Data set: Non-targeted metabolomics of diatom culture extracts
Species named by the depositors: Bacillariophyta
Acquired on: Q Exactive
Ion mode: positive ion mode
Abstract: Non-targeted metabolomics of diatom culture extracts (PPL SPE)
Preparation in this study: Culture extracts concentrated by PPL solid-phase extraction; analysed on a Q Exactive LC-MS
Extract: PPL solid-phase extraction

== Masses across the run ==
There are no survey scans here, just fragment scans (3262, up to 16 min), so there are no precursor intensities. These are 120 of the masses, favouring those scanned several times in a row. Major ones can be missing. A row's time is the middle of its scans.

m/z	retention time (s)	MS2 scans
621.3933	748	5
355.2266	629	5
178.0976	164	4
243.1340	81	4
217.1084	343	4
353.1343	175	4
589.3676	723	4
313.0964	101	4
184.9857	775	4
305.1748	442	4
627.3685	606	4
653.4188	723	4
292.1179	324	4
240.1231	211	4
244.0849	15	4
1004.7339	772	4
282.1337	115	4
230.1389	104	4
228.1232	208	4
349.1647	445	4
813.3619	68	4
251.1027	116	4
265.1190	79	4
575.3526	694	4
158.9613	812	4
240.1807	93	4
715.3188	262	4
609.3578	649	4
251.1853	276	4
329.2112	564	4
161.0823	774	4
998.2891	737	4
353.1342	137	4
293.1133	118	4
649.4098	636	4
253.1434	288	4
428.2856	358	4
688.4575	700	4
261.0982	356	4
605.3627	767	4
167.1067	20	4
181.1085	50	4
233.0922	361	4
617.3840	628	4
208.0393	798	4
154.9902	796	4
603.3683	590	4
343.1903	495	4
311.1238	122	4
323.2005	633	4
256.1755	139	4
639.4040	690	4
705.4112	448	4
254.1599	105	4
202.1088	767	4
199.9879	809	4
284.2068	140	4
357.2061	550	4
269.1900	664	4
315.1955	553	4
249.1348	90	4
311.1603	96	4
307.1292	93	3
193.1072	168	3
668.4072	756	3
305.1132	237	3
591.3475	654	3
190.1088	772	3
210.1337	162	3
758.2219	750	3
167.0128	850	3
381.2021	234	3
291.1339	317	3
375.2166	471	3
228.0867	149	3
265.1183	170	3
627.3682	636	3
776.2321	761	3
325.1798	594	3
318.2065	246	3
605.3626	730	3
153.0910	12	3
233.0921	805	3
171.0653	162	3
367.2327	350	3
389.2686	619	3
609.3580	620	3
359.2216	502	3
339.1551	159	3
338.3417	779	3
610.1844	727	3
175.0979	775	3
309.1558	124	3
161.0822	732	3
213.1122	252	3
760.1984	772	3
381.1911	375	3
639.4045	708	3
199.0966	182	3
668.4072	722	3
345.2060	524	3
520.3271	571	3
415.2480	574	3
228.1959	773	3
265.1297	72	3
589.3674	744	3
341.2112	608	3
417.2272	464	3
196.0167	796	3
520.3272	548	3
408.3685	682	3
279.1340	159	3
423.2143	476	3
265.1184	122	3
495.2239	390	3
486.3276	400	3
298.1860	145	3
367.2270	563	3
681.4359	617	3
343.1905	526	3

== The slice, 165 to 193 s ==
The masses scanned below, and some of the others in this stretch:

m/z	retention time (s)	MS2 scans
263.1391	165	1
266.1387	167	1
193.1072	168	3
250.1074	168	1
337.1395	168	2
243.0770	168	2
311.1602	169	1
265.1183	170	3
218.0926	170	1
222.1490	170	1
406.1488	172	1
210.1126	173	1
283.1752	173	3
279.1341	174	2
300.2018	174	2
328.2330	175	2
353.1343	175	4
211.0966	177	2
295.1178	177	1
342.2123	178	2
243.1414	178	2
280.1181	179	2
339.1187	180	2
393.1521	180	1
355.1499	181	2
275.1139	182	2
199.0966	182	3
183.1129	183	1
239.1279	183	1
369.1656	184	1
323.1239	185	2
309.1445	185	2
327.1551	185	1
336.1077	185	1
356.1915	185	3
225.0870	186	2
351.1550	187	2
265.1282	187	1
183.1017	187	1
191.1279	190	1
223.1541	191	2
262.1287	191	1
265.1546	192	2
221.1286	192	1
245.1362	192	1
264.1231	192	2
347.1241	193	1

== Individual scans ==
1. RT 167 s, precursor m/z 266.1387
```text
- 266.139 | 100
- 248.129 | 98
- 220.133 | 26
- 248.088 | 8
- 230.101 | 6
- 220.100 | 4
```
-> Likely calcium adduct ion: CaC11H25NO2Na+.

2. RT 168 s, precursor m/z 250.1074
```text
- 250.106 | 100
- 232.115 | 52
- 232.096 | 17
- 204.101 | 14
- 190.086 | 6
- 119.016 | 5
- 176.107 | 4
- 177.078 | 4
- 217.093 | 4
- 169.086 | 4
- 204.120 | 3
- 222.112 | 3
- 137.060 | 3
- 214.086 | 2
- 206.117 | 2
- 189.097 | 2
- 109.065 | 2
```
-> Losses from the precursor: CH2O2 to 204.101, C2H4O2 to 190.086. Fragments with one fitting formula: 169.086 C9H13O3+, 137.060 C8H9O2+. No formula scored well. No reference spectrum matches.

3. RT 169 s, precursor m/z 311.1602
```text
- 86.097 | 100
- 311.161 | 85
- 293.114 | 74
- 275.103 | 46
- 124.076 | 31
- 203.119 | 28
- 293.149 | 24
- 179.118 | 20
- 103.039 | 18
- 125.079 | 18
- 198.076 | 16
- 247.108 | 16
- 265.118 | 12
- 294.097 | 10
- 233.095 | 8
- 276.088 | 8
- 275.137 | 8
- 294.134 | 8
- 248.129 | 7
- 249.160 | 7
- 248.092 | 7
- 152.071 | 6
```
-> Ion C15H23N2O5+, likely [M+H]+ of C15H22N2O5; structure open.
Peaks:
- m/z 311.161 precursor
- m/z 294.134 C15H20NO5+ (NH3 lost)
- m/z 293.149 C15H21N2O4+ (H2O lost)
- m/z 265.118 C13H17N2O4+ (C2H6O lost)
- m/z 249.160 C14H21N2O2+ (CH2O3 lost)
- m/z 248.129 C14H18NO3+ (CH5NO2 lost)
- m/z 248.092 C13H14NO4+
- m/z 247.108 C13H15N2O3+
- m/z 203.119 C12H15N2O+ (C3H8O4 lost)
- m/z 198.076 C9H12NO4+ (C6H11NO lost)
- m/z 179.118 C10H15N2O+ (C5H8O4 lost)
- m/z 152.071 C8H10NO2+ (C7H13NO3 lost)
- m/z 124.076 C7H10NO+ (C8H13NO4 lost)
- m/z 103.039 C4H7O3+
- m/z 86.097 C5H12N+

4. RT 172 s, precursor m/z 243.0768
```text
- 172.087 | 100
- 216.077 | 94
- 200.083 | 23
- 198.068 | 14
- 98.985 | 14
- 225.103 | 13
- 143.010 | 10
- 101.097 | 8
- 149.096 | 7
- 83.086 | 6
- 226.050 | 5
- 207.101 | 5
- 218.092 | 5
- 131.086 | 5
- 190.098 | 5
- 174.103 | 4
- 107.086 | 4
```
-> Fragments with one fitting formula: 101.097 C6H13O+. No formula scored well. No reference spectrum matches.

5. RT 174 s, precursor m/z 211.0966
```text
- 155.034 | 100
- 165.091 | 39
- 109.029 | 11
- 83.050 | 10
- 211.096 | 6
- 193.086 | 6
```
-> Ion C11H15O4+, likely [M+H]+ of C11H14O4; structure open.
Peaks:
- m/z 211.096 precursor
- m/z 193.086 C11H13O3+ (H2O lost)
- m/z 165.091 C10H13O2+ (CH2O2 lost)
- m/z 155.034 C7H7O4+ (C4H8 lost)
- m/z 109.029 C6H5O2+ (C5H10O2 lost)
- m/z 83.050 C5H7O+ (C6H8O3 lost)

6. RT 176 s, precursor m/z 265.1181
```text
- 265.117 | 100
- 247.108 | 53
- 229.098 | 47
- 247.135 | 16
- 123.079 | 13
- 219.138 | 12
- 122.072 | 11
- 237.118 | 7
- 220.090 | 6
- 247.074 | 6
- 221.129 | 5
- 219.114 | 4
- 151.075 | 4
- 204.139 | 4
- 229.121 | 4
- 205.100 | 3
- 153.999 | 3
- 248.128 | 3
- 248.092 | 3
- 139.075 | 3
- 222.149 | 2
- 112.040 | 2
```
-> Ion C13H17N2O4+, likely [M+H]+ of C13H16N2O4; structure open.
Peaks:
- m/z 265.117 precursor
- m/z 248.092 C13H14NO4+ (NH3 lost)
- m/z 247.108 C13H15N2O3+ (H2O lost)
- m/z 229.098 C13H13N2O2+ (2 H2O lost)
- m/z 221.129 C12H17N2O2+ (CO2 lost)
- m/z 219.114 C12H15N2O2+ (CH2O2 lost)
- m/z 151.075 C9H11O2+ (C4H6N2O2 lost)
- m/z 139.075 C8H11O2+ (C5H6N2O2 lost)
- m/z 112.040 C5H6NO2+ (C8H11NO2 lost)

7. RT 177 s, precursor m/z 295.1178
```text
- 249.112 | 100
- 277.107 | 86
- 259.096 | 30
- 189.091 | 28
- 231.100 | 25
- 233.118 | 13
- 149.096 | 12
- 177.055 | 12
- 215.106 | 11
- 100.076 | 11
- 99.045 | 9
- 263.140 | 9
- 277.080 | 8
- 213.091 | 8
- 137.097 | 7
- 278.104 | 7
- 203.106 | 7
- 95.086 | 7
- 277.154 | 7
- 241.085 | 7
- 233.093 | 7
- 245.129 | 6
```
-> Losses from the precursor: H2O to 277.107, 2 H2O to 259.096, CH2O2 to 249.112. Fragments with one fitting formula: 137.097 C9H13O+, 100.076 C5H10NO+, 99.045 C5H7O2+, 95.086 C7H11+. No formula scored well. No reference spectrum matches.

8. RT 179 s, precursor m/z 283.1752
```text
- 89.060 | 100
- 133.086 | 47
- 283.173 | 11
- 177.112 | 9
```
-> C12H26O7, seen as [M+H]+. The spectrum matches Hexaethylene glycol, OCCOCCOCCOCCOCCOCCO (MSI level 2).
Peaks:
- m/z 283.173 precursor
- m/z 177.112 C8H17O4+ (*CCOCCOCCOCCO)
- m/z 89.060 C4H9O2+ (*CCOCCO)

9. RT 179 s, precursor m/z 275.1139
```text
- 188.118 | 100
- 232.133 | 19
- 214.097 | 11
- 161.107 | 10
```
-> Tentative composition C13H15N4O3+.
Peaks:
- m/z 214.097 C12H12N3O+ (CH3NO2 lost)
- m/z 188.118 C11H14N3+ (C2HNO3 lost)
- m/z 161.107 C10H13N2+ (C3H2N2O3 lost)

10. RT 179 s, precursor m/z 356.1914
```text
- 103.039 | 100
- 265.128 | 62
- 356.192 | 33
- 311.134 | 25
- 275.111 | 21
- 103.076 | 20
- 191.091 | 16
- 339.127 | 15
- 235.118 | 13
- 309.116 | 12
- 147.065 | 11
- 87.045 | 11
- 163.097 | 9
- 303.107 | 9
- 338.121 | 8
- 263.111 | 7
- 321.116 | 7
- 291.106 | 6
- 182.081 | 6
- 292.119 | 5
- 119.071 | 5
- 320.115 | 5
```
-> Tentative composition C14H30NO9+.
Peaks:
- m/z 356.192 precursor
- m/z 311.134 C12H23O9+ (C2H7N lost)
- m/z 265.128 C11H21O7+ (C3H9NO2 lost)
- m/z 235.118 C10H19O6+ (C4H11NO3 lost)
- m/z 191.091 C8H15O5+ (C6H15NO4 lost)
- m/z 182.081 C9H12NO3+
- m/z 163.097 C7H15O4+ (C7H15NO5 lost)
- m/z 147.065 C6H11O4+
- m/z 119.071 C5H11O3+
- m/z 103.076 C5H11O2+
- m/z 103.039 C4H7O3+
- m/z 87.045 C4H7O2+

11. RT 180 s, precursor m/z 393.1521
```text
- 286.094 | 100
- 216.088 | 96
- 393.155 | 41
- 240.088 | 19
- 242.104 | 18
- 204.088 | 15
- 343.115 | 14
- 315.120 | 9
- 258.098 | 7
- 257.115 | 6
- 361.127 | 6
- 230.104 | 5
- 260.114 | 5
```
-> Tentative composition C16H21N6O6+.
Chance of each structure for C16H20N6O6 [M+H]+:
- COC(=O)NC(C(=O)OC)C(O)Cc1c(C)nc2n(C)c3nc[nH]c3c(=O)n12: 25%
- COC(Cc1c(C)nc2n(C)c3nc[nH]c3c(=O)n12)C(NC(=O)CO)C(=O)O (in silico): 3%
- not listed: 72%
Peaks:
- m/z 393.155 precursor
- m/z 361.127 C15H17N6O5+ (CH4O lost)
- m/z 343.115 C15H15N6O4+
- m/z 315.120 C14H15N6O3+ (C2H6O3 lost)
- m/z 286.094 C13H12N5O3+ (C3H9NO3 lost)
- m/z 260.114 C12H14N5O2+ (C4H7NO4 lost)
- m/z 242.104 C12H12N5O+ (C4H9NO5 lost)
- m/z 216.088 C10H10N5O+ (C6H11NO5 lost)
- m/z 204.088 C9H10N5O+ (C7H11NO5 lost)

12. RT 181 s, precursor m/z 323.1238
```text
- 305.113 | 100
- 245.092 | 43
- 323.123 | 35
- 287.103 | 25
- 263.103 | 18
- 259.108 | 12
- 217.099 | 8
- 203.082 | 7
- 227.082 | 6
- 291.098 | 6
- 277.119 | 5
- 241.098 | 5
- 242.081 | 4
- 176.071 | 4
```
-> Ion C15H19N2O6+, likely [M+H]+ of C15H18N2O6; structure open.
Peaks:
- m/z 323.123 precursor
- m/z 305.113 C15H17N2O5+ (H2O lost)
- m/z 291.098 C14H15N2O5+ (CH4O lost)
- m/z 287.103 C15H15N2O4+ (2 H2O lost)
- m/z 277.119 C14H17N2O4+ (CH2O2 lost)
- m/z 263.103 C13H15N2O4+ (C2H4O2 lost)
- m/z 259.108 C14H15N2O3+ (CH2O2 + H2O lost)
- m/z 245.092 C13H13N2O3+ (C2H6O3 lost)
- m/z 242.081 C14H12NO3+
- m/z 241.098 C14H13N2O2+
- m/z 227.082 C13H11N2O2+
- m/z 203.082 C11H11N2O2+ (C4H8O4 lost)
- m/z 176.071 C10H10NO2+ (C5H9NO4 lost)

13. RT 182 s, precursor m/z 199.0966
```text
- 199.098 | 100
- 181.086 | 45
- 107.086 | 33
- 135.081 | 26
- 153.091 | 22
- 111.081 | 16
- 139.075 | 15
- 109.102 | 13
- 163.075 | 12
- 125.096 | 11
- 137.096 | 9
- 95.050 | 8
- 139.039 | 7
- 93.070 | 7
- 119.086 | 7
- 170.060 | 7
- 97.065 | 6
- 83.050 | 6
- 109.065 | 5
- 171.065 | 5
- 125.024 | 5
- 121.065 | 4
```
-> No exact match. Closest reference: Loliolide, CC1(C)CC(O)CC2(C)OC(=O)C=C12 ([M+H]+ 197.1172), shifted by +1.9793 (+O -CH2). Formula C10H14O4, [M+H]+. The scaffold is a hypothesis.
Peaks:
- m/z 199.098 precursor
- m/z 181.086 C10H13O3+ (H2O lost)
- m/z 163.075 C10H11O2+ (2 H2O lost)
- m/z 153.091 C9H13O2+ (CH2O2 lost)
- m/z 139.075 C8H11O2+ (C2H4O2 lost)
- m/z 139.039 C7H7O3+ (C3H8O lost)
- m/z 137.096 C9H13O+ (CH2O3 lost)
- m/z 125.096 C8H13O+ (C2H2O3 lost)
- m/z 125.024 C6H5O3+ (C4H10O lost)
- m/z 121.065 C8H9O+ (C2H6O3 lost)
- m/z 119.086 C9H11+ (CH4O4 lost)
- m/z 111.081 C7H11O+ (C3H4O3 lost)
- m/z 109.102 C8H13+ (C2H2O4 lost)
- m/z 109.065 C7H9O+ (C3H6O3 lost)
- m/z 107.086 C8H11+ (C2H4O4 lost)
- m/z 97.065 C6H9O+ (C4H6O3 lost)
- m/z 95.050 C6H7O+ (C4H8O3 lost)
- m/z 93.070 C7H9+ (C3H6O4 lost)
- m/z 83.050 C5H7O+ (C5H8O3 lost)

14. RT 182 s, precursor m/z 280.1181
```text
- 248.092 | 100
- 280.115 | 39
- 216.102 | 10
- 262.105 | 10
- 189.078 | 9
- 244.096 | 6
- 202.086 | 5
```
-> Ion formula C14H18NO5+; adduct and structure open.
Peaks:
- m/z 280.115 precursor
- m/z 248.092 C13H14NO4+ (CH4O lost)
- m/z 244.096 C14H14NO3+ (2 H2O lost)
- m/z 216.102 C13H14NO2+ (CH2O2 + H2O lost)
- m/z 202.086 C12H12NO2+ (C2H6O3 lost)

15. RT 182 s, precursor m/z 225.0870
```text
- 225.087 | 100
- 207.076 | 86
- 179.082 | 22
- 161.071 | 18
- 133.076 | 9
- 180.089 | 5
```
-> Ion C10H13N2O4+, likely [M+H]+ of C10H12N2O4; structure open.
Chance of each structure for C10H12N2O4 [M+H]+:
- 3-[5-(2-carboxyethyl)pyrazin-2-yl]propanoic acid, O=C(O)CCc1cnc(CCC(=O)O)cn1: 28%
- not listed: 72%
Peaks:
- m/z 225.087 precursor
- m/z 207.076 C10H11N2O3+ (H2O lost)
- m/z 179.082 C9H11N2O2+ (CH2O2 lost)
- m/z 161.071 C9H9N2O+ (CH2O2 + H2O lost)
- m/z 133.076 C8H9N2+ (C2H4O4 lost)

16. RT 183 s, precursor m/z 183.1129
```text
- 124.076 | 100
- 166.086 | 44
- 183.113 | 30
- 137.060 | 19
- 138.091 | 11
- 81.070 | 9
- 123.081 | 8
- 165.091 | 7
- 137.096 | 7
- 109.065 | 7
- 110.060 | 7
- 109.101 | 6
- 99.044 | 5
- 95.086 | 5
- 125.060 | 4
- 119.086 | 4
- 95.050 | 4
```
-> Ion C9H15N2O2+, likely [M+H]+ of C9H14N2O2; structure open.
Peaks:
- m/z 183.113 precursor
- m/z 166.086 C9H12NO2+ (NH3 lost)
- m/z 138.091 C8H12NO+ (CH3NO lost)
- m/z 137.060 C8H9O2+ (CH6N2 lost)
- m/z 125.060 C7H9O2+ (C2H6N2 lost)
- m/z 124.076 C7H10NO+ (C2H5NO lost)
- m/z 110.060 C6H8NO+ (C3H7NO lost)
- m/z 109.101 C8H13+ (CH2N2O2 lost)
- m/z 109.065 C7H9O+ (C2H6N2O lost)
- m/z 99.044 C5H7O2+ (C4H8N2 lost)
- m/z 95.086 C7H11+ (C2H4N2O2 lost)
- m/z 95.050 C6H7O+ (C3H8N2O lost)
- m/z 81.070 C6H9+ (C3H6N2O2 lost)

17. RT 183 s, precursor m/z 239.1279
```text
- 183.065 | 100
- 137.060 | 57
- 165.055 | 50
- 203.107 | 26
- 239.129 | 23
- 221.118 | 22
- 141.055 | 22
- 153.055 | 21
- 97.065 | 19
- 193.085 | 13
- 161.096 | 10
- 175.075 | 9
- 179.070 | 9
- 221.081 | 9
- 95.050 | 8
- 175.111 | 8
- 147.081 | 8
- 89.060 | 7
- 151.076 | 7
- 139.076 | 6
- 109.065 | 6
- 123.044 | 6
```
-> Ion C13H19O4+, likely [M+H]+ of C13H18O4; structure open.
Peaks:
- m/z 239.129 precursor
- m/z 221.118 C13H17O3+ (H2O lost)
- m/z 203.107 C13H15O2+ (2 H2O lost)
- m/z 183.065 C9H11O4+ (C4H8 lost)
- m/z 179.070 C10H11O3+ (C3H8O lost)
- m/z 175.111 C12H15O+ (CH2O2 + H2O lost)
- m/z 175.075 C11H11O2+
- m/z 165.055 C9H9O3+ (C4H10O lost)
- m/z 161.096 C11H13O+ (C2H6O3 lost)
- m/z 153.055 C8H9O3+ (C5H10O lost)
- m/z 151.076 C9H11O2+ (C4H8O2 lost)
- m/z 147.081 C10H11O+ (C3H8O3 lost)
- m/z 141.055 C7H9O3+ (C6H10O lost)
- m/z 139.076 C8H11O2+ (C5H8O2 lost)
- m/z 137.060 C8H9O2+ (C5H10O2 lost)
- m/z 123.044 C7H7O2+ (C6H12O2 lost)
- m/z 109.065 C7H9O+ (C6H10O3 lost)
- m/z 97.065 C6H9O+ (C7H10O3 lost)
- m/z 95.050 C6H7O+ (C7H12O3 lost)
- m/z 89.060 C4H9O2+ (C9H10O2 lost)

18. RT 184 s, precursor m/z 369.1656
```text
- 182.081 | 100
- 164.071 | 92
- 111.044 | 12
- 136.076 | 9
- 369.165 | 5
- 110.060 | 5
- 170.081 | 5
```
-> Ion formula C17H25N2O7+; adduct and structure open. Another ion of the same compound would help confirm this.
Peaks:
- m/z 369.165 precursor
- m/z 182.081 C9H12NO3+ (C8H13NO4 lost)
- m/z 170.081 C8H12NO3+ (C9H13NO4 lost)
- m/z 164.071 C9H10NO2+
- m/z 136.076 C8H10NO+
- m/z 111.044 C6H7O2+
- m/z 110.060 C6H8NO+

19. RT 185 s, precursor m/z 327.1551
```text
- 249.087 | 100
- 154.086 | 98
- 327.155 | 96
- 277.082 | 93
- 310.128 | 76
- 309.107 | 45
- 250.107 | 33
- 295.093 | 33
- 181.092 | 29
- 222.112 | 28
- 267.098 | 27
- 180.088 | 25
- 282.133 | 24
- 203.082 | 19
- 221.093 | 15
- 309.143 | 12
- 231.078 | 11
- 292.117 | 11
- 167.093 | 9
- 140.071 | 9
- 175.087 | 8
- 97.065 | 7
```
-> Tentative composition C15H23N2O6+.
Peaks:
- m/z 327.155 precursor
- m/z 310.128 C15H20NO6+ (NH3 lost)
- m/z 292.117 C15H18NO5+ (H2O + NH3 lost)
- m/z 282.133 C14H20NO5+ (CH3NO lost)
- m/z 267.098 C12H15N2O5+ (C3H8O lost)
- m/z 250.107 C13H16NO4+ (C2H7NO2 lost)
- m/z 249.087 C12H13N2O4+
- m/z 231.078 C12H11N2O3+
- m/z 222.112 C12H16NO3+ (C3H7NO3 lost)
- m/z 221.093 C11H13N2O3+ (C4H10O3 lost)
- m/z 175.087 C10H11N2O+ (C5H12O5 lost)
- m/z 154.086 C8H12NO2+ (C7H11NO4 lost)
- m/z 140.071 C7H10NO2+ (C8H13NO4 lost)
- m/z 97.065 C6H9O+

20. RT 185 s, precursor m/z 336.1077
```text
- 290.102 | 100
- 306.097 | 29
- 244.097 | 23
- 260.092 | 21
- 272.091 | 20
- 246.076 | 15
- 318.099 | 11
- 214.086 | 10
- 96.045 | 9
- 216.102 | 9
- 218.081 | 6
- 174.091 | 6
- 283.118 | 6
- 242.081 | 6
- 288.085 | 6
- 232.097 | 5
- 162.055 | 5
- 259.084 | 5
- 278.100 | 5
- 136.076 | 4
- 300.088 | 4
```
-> Tentative composition C16H18NO7+.
Peaks:
- m/z 306.097 C15H16NO6+ (CH2O lost)
- m/z 290.102 C15H16NO5+ (CH2O2 lost)
- m/z 260.092 C14H14NO4+ (C2H4O3 lost)
- m/z 246.076 C13H12NO4+ (C3H6O3 lost)
- m/z 244.097 C14H14NO3+ (C2H4O4 lost)
- m/z 242.081 C14H12NO3+ (C2H6O4 lost)
- m/z 232.097 C13H14NO3+ (C3H4O4 lost)
- m/z 218.081 C12H12NO3+ (C4H6O4 lost)
- m/z 216.102 C13H14NO2+ (C3H4O5 lost)
- m/z 214.086 C13H12NO2+ (C3H6O5 lost)
- m/z 174.091 C11H12NO+ (C5H6O6 lost)
- m/z 162.055 C9H8NO2+ (C7H10O5 lost)
- m/z 136.076 C8H10NO+
- m/z 96.045 C5H6NO+

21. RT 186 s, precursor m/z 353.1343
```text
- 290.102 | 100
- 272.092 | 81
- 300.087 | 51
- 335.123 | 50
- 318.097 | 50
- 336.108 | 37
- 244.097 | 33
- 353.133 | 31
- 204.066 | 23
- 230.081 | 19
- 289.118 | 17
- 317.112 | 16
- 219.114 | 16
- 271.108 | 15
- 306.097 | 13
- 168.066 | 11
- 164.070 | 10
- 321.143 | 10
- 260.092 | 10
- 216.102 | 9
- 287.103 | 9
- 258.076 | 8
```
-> Ion formula C16H21N2O7+; adduct and structure open. A better scan would help confirm this.
Peaks:
- m/z 353.133 precursor
- m/z 336.108 C16H18NO7+ (NH3 lost)
- m/z 335.123 C16H19N2O6+ (H2O lost)
- m/z 318.097 C16H16NO6+ (H2O + NH3 lost)
- m/z 306.097 C15H16NO6+ (CH5NO lost)
- m/z 300.087 C16H14NO5+ (2 H2O + NH3 lost)
- m/z 290.102 C15H16NO5+ (CH5NO2 lost)
- m/z 289.118 C15H17N2O4+ (CH2O2 + H2O lost)
- m/z 287.103 C15H15N2O4+
- m/z 272.092 C15H14NO4+
- m/z 271.108 C15H15N2O3+
- m/z 260.092 C14H14NO4+ (C2H7NO3 lost)
- m/z 258.076 C14H12NO4+
- m/z 244.097 C14H14NO3+ (C2H7NO4 lost)
- m/z 230.081 C13H12NO3+ (C3H9NO4 lost)
- m/z 219.114 C12H15N2O2+ (C4H6O5 lost)
- m/z 216.102 C13H14NO2+ (C3H7NO5 lost)
- m/z 204.066 C11H10NO3+ (C5H11NO4 lost)
- m/z 168.066 C8H10NO3+ (C8H11NO4 lost)
- m/z 164.070 C9H10NO2+ (C7H11NO5 lost)

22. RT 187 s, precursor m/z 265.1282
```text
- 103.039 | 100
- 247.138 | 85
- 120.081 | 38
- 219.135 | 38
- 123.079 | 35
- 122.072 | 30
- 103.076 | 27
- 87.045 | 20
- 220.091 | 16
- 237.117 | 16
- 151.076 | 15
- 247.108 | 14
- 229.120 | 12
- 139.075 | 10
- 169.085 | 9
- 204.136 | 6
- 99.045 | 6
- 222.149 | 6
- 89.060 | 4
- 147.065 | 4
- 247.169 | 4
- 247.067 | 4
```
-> Losses from the precursor: C6H10O5 to 103.076. Fragments with one fitting formula: 122.072 C6H8N3+, 120.081 C8H10N+, 103.076 C5H11O2+, 103.039 C4H7O3+, 99.045 C5H7O2+. Often a marker: 120.081 (phenylalanine immonium); isomers are possible. No formula scored well. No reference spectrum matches.

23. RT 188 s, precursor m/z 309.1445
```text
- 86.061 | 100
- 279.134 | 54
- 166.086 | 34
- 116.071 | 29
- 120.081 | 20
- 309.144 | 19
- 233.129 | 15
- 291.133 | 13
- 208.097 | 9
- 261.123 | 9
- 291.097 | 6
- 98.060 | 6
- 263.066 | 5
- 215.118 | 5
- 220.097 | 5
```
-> Ion C15H21N2O5+, likely [M+H]+ of C15H20N2O5; structure open. Class: Carboxylic acids and derivatives.
Peaks:
- m/z 309.144 precursor
- m/z 279.134 C14H19N2O4+ (CH2O lost)
- m/z 261.123 C14H17N2O3+ (CH4O2 lost)
- m/z 233.129 C13H17N2O2+ (C2H4O3 lost)
- m/z 220.097 C12H14NO3+ (C3H7NO2 lost)
- m/z 215.118 C13H15N2O+ (C2H6O4 lost)
- m/z 208.097 C11H14NO3+ (C4H7NO2 lost)
- m/z 166.086 C9H12NO2+ (C6H9NO3 lost)
- m/z 120.081 C8H10N+ (C7H11NO5 lost)
- m/z 116.071 C5H10NO2+ (C10H11NO3 lost)
- m/z 98.060 C5H8NO+
- m/z 86.061 C4H8NO+

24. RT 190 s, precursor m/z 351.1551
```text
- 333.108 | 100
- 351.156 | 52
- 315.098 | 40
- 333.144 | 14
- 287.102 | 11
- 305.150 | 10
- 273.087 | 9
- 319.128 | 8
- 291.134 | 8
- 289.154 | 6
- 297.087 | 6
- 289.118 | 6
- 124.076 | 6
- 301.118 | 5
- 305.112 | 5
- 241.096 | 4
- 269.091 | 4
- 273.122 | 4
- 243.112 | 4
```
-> Tentative composition C17H23N2O6+. Another ion of the same compound would help confirm this.

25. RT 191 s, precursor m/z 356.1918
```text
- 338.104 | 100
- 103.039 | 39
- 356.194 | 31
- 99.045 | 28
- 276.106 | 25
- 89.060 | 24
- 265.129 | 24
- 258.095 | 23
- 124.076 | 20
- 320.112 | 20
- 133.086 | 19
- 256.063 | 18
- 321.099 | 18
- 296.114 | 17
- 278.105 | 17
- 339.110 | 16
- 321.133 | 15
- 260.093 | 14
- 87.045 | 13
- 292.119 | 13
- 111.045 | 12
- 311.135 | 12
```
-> Tentative composition C14H30NO9+. A better scan would help confirm this.

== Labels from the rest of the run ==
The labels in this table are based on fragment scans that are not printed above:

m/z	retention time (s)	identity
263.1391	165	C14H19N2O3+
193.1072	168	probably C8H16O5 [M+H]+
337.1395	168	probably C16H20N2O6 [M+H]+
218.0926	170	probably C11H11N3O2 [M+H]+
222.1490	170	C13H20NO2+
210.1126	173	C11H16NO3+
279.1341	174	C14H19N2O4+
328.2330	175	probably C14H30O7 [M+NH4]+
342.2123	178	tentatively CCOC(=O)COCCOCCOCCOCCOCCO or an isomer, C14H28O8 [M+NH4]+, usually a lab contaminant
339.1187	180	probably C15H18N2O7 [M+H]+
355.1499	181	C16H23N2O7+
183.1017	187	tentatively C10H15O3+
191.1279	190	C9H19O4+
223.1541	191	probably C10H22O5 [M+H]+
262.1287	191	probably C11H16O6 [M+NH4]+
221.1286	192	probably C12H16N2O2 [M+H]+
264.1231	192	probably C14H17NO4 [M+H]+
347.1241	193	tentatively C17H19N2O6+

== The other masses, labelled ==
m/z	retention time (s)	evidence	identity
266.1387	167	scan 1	probably a calcium adduct ion
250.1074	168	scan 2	unknown
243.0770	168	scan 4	unknown
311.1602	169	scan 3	probably C15H22N2O5 [M+H]+
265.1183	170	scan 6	probably C13H16N2O4 [M+H]+
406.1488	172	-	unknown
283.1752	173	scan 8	putatively Hexaethylene glycol, C12H26O7 [M+H]+, usually a lab contaminant
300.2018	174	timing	probably [M+NH4]+ of the molecule that gives 283.1752 (putatively Hexaethylene glycol), usually a lab contaminant
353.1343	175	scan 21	probably C16H21N2O7+
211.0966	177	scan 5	probably C11H14O4 [M+H]+
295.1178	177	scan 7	unknown
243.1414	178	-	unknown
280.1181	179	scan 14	C14H18NO5+
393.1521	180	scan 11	tentatively C16H21N6O6+
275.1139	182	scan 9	tentatively C13H15N4O3+
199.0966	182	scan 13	probably C10H14O4 [M+H]+
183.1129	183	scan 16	probably C9H14N2O2 [M+H]+
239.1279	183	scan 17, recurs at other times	probably C13H18O4 [M+H]+ (perhaps background, or a peak's tail)
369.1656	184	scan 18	probably C17H25N2O7+
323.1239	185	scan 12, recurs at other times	probably C15H18N2O6 [M+H]+ (perhaps background, or a peak's tail)
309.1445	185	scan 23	probably C15H20N2O5 [M+H]+
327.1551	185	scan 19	tentatively C15H23N2O6+
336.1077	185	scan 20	tentatively C16H18NO7+
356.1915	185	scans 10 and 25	tentatively C14H30NO9+
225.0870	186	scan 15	probably C10H12N2O4 [M+H]+
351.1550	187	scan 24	tentatively C17H23N2O6+
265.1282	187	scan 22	unknown
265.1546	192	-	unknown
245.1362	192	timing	probably [M+Na]+ of the molecule that gives 223.1541 (C10H22O5)

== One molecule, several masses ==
- At 173 s, 2 masses probably come from one molecule, putatively Hexaethylene glycol (C12H26O7), usually a lab contaminant: 283.1752 [M+H]+ and 300.2018 [M+NH4]+.
- At 191 s, 2 masses probably come from one molecule, C10H22O5: 223.1541 [M+H]+ and 245.1362 [M+Na]+.